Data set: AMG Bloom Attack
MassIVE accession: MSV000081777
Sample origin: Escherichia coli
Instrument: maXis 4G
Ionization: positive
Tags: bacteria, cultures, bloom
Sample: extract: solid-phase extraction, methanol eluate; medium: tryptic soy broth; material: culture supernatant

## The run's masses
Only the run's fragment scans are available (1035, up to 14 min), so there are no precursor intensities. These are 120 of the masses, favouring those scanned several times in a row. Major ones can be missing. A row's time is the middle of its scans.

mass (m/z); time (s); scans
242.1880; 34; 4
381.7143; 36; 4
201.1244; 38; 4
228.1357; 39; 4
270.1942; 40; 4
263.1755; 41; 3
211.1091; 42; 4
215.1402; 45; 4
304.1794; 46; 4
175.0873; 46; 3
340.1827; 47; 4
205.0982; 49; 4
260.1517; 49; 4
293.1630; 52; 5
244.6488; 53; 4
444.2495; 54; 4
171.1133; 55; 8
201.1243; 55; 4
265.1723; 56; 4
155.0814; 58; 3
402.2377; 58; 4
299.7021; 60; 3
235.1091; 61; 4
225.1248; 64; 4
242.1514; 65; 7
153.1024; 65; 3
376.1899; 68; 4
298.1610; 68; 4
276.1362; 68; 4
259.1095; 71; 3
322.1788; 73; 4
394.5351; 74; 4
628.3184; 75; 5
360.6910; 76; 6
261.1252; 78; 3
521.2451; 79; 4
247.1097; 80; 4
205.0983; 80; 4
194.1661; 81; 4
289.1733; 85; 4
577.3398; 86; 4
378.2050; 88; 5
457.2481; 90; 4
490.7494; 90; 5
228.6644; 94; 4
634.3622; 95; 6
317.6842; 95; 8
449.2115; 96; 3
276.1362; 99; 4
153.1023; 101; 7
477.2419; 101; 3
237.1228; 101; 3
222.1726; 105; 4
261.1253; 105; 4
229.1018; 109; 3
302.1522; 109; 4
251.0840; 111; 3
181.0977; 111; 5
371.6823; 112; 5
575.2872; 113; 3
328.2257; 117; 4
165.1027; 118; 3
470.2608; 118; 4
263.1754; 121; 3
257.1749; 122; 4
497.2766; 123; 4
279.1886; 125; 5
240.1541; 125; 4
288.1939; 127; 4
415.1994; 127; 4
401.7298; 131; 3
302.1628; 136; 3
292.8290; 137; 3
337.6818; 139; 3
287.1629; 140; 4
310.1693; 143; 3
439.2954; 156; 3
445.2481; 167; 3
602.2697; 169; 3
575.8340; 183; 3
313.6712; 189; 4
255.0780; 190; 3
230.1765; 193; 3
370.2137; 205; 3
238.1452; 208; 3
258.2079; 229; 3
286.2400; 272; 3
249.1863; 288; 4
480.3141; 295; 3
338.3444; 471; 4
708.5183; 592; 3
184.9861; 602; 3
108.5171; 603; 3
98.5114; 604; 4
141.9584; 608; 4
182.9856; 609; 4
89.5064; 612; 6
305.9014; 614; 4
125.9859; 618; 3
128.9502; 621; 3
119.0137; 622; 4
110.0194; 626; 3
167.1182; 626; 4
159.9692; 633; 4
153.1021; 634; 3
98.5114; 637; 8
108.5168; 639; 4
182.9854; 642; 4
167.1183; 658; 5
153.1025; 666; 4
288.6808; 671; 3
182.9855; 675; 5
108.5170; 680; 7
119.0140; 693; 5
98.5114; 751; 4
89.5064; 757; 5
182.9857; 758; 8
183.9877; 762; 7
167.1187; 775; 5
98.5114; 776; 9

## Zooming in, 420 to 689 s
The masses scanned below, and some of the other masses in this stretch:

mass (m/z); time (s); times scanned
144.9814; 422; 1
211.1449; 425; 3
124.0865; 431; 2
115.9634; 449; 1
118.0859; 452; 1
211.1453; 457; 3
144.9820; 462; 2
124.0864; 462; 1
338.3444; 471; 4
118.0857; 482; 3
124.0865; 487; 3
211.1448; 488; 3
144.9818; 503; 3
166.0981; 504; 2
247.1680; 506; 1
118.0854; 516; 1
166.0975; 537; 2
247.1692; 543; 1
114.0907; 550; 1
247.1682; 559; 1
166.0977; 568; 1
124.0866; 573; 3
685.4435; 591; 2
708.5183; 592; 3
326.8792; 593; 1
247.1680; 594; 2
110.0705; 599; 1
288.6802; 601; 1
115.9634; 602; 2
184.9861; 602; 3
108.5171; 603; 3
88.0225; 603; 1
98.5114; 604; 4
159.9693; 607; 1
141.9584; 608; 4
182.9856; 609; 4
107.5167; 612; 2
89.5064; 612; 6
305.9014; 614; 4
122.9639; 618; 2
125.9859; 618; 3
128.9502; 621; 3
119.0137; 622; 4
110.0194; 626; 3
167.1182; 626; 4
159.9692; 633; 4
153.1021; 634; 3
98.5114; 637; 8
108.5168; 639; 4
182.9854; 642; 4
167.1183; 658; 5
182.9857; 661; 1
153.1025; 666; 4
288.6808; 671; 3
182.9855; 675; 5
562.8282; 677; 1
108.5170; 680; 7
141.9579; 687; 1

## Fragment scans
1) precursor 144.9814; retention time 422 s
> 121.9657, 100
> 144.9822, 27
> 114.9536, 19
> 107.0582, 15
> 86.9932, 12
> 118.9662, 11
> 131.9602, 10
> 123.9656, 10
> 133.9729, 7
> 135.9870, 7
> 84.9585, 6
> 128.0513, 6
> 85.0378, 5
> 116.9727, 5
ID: Tentative composition C2H7ClO3P+. A better scan would help confirm this. Much of the strong signal is not assigned to this ion.

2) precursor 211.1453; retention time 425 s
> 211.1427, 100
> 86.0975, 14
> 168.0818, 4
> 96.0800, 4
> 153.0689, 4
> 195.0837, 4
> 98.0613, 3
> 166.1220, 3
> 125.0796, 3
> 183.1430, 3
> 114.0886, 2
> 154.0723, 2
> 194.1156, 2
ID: Tentative composition C11H19N2O2+. Confidence 0.80.
Assigned peaks:
- m/z 211.1427 C11H19N2O2+ (precursor)
- m/z 194.1156 C11H16NO2+ loss of NH3
- m/z 166.1220 C10H16NO+ loss of CH3NO
- m/z 98.0613 C5H8NO+ loss of C6H11NO
- m/z 96.0800 C6H10N+ loss of C5H9NO2
- m/z 86.0975 C5H12N+ loss of C6H7NO2
Chance of each structure for C11H18N2O2 [M+H]+:
- Cyclo(proline-leucine), CC(C)CC1NC(=O)C2CCCN2C1=O: 0.12
- CCCCC1NC(=O)C2CCCN2C1=O: 0.08
- not listed: 0.80

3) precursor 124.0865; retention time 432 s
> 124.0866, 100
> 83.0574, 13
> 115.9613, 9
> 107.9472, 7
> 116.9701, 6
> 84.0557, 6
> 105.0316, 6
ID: The ion is C6H10N3+. A better scan would help confirm this.

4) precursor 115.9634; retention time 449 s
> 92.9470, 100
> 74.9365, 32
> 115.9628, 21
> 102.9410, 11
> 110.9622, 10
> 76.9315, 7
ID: Reads as inorganic or metal-containing ion. Confidence 0.80.

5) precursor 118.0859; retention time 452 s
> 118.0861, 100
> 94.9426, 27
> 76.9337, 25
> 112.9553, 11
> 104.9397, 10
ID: Tentative composition C5H12NO2+. A better scan would help confirm this.

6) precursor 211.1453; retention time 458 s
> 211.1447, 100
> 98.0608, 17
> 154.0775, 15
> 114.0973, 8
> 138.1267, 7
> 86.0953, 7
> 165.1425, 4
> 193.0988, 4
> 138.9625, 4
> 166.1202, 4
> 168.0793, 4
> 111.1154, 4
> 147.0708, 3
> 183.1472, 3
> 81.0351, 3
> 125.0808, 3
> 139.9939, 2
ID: [M+H]+ of C11H18N2O2; a weak lead is Cyclo(proline-leucine), CC(C)CC1NC(=O)C2CCCN2C1=O or something close to it.

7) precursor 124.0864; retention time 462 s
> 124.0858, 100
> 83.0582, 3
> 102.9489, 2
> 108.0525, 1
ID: The ion is C6H10N3+. A better scan would help confirm this.

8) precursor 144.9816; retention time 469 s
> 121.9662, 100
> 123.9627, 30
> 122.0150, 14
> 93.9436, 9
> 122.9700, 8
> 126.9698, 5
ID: Reads as inorganic or metal-containing ion. Confidence 0.80.

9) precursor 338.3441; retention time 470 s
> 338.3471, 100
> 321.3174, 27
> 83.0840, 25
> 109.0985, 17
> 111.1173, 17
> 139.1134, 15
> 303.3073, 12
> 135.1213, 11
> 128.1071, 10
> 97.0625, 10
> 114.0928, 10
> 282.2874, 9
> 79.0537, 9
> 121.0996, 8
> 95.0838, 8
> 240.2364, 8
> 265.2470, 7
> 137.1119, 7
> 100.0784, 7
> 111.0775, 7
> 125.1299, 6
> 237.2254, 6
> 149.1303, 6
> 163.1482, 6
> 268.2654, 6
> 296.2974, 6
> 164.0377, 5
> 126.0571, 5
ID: Mass differences fit NH3 to 321.3174, H2O + NH3 to 303.3073, C3H6 to 296.2974. Fragments with one fitting formula: 114.0928 C6H12NO+, 111.1173 C8H15+, 83.0840 C6H11+.

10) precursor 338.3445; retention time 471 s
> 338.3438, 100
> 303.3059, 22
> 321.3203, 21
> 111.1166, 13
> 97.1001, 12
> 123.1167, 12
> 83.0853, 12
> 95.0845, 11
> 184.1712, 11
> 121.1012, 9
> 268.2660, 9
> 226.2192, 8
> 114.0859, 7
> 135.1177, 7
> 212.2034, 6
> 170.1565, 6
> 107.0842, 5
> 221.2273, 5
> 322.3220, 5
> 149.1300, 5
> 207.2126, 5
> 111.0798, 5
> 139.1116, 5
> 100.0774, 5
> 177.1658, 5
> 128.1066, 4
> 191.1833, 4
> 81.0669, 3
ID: Likely formula C22H43NO ([M+H]+, ion C22H44NO+). Confidence 0.95. Likely class: Fatty Acyls.
Assigned peaks:
- m/z 338.3438 C22H44NO+ (precursor)
- m/z 303.3059 C22H39+ loss of H2O + NH3
- m/z 221.2273 C16H29+ loss of C6H15NO
- m/z 139.1116 C9H15O+ loss of C13H29N
- m/z 135.1177 C10H15+
- m/z 128.1066 C7H14NO+
- m/z 123.1167 C9H15+
- m/z 121.1012 C9H13+
- m/z 111.1166 C8H15+
- m/z 111.0798 C7H11O+
- m/z 107.0842 C8H11+
- m/z 97.1001 C7H13+
- m/z 95.0845 C7H11+
- m/z 83.0853 C6H11+

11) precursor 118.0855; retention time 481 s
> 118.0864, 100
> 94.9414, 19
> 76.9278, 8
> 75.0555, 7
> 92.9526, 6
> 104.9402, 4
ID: Tentative composition C5H12NO2+.

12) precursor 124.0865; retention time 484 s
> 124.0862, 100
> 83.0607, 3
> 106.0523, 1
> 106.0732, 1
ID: The ion is C6H10N3+. Confidence 0.96.
Assigned peaks:
- m/z 124.0862 C6H10N3+ (precursor)
- m/z 83.0607 C4H7N2+ loss of C2H3N

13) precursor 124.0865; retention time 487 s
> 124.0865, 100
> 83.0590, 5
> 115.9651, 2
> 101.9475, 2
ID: Tentative composition C6H10N3+. Confidence 0.73.
Assigned peaks:
- m/z 124.0865 C6H10N3+ (precursor)
- m/z 83.0590 C4H7N2+ loss of C2H3N

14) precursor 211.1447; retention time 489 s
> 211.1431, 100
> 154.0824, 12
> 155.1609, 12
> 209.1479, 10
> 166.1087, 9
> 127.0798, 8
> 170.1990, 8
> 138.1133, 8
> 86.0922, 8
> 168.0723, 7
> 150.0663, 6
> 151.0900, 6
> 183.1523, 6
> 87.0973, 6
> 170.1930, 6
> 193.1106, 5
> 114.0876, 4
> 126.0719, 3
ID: The ion is C11H19N2O2+. A better scan would help confirm this.

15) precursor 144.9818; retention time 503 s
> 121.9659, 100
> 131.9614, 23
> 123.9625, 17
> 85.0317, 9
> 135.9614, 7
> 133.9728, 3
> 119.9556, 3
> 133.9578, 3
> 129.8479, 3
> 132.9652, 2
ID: Reads as inorganic or metal-containing ion. Confidence 0.80.

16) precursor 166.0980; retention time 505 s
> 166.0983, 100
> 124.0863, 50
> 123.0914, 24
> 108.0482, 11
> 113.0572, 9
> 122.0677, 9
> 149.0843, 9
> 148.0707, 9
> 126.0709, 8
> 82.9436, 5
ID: Likely formula C8H11N3O ([M+H]+, ion C8H12N3O+). A better scan would help confirm this. Confidence 0.90.
Assigned peaks:
- m/z 166.0983 C8H12N3O+ (precursor)
- m/z 124.0863 C6H10N3+ loss of C2H2O
- m/z 123.0914 C7H11N2+ loss of HNCO
Chance of each structure for C8H11N3O [M+H]+:
- N-(4,6-dimethylpyrimidin-2-yl)acetamide, CC(=O)Nc1nc(C)cc(C)n1: 0.17
- not listed: 0.83

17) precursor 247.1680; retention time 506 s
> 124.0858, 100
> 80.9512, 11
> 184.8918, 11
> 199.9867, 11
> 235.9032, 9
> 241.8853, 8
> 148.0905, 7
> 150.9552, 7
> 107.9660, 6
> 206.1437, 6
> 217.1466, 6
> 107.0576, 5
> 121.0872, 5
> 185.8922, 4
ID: Tentative composition C12H19N6+. Confidence 0.88.
Assigned peaks:
- m/z 124.0858 C6H10N3+ loss of C6H9N3

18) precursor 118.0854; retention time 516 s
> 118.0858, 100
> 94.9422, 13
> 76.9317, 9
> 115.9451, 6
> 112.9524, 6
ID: Tentative composition C5H12NO2+.

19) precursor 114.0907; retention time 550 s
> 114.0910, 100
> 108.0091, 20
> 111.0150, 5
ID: The ion is C6H12NO+. A better scan would help confirm this.

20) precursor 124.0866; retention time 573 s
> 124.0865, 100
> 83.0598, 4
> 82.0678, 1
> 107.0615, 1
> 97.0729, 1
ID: The ion is C6H10N3+. Confidence 1.00.
Assigned peaks:
- m/z 124.0865 C6H10N3+ (precursor)
- m/z 107.0615 C6H7N2+ loss of NH3
- m/z 83.0598 C4H7N2+ loss of C2H3N

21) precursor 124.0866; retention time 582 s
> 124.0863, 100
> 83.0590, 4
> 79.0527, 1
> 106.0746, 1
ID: The ion is C6H10N3+. Confidence 0.98.
Assigned peaks:
- m/z 124.0863 C6H10N3+ (precursor)
- m/z 83.0590 C4H7N2+ loss of C2H3N

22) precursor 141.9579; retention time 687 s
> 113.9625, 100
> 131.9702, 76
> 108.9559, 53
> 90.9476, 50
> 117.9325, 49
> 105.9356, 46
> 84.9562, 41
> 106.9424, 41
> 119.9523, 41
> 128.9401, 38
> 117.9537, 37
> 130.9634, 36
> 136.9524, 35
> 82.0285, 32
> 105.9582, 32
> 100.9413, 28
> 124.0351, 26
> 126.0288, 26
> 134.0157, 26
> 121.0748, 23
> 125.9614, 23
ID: Mass differences fit CO to 113.9625, 2 H2O to 105.9356.

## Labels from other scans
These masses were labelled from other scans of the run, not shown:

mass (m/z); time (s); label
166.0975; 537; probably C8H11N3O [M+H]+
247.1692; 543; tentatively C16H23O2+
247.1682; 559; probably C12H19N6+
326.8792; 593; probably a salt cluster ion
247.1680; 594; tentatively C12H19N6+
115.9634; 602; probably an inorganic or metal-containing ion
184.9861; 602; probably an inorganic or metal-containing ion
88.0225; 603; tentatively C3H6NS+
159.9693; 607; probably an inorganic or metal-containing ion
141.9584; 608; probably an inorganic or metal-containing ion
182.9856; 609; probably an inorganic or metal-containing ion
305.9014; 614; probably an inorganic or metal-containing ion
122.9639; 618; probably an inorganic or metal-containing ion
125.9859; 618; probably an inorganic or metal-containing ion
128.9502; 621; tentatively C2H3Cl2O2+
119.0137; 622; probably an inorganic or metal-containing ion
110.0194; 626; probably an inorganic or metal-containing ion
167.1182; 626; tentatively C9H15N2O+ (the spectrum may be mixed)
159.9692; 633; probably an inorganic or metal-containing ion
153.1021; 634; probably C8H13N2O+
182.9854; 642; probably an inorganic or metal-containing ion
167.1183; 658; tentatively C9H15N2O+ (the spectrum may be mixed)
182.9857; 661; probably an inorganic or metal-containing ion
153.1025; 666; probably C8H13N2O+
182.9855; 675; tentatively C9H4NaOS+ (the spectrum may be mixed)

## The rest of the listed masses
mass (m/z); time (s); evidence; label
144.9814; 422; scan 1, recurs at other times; tentatively C2H7ClO3P+ (the spectrum may be mixed) (perhaps background, or a peak's tail)
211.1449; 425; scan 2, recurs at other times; tentatively C11H19N2O2+ (perhaps background, or a peak's tail)
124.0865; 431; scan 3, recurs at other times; probably C6H10N3+ (perhaps background, or a peak's tail)
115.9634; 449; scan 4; probably an inorganic or metal-containing ion
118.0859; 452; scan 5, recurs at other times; tentatively C5H12NO2+ (perhaps background, or a peak's tail)
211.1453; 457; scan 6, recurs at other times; tentatively Cyclo(proline-leucine) or an isomer, C11H18N2O2 [M+H]+ (perhaps background, or a peak's tail)
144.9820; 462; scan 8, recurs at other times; probably an inorganic or metal-containing ion (perhaps background, or a peak's tail)
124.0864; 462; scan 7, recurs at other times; probably C6H10N3+ (perhaps background, or a peak's tail)
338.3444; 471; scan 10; probably C22H43NO [M+H]+
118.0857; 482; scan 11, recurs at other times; tentatively C5H12NO2+ (perhaps background, or a peak's tail)
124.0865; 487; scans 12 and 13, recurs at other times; C6H10N3+ (perhaps background, or a peak's tail)
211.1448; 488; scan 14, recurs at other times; probably C11H19N2O2+ (perhaps background, or a peak's tail)
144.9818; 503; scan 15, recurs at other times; probably an inorganic or metal-containing ion (perhaps background, or a peak's tail)
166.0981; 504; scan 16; probably C8H11N3O [M+H]+
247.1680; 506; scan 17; tentatively C12H19N6+
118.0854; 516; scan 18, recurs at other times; tentatively C5H12NO2+ (perhaps background, or a peak's tail)
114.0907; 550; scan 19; probably C6H12NO+
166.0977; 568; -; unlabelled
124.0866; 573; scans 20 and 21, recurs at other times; C6H10N3+ (perhaps background, or a peak's tail)
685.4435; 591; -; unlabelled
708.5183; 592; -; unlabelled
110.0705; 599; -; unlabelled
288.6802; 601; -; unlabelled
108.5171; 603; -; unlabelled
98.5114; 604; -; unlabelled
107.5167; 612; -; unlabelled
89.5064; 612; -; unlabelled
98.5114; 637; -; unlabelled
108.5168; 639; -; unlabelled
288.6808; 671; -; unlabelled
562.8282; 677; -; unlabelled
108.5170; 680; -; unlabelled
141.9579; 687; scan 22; unlabelled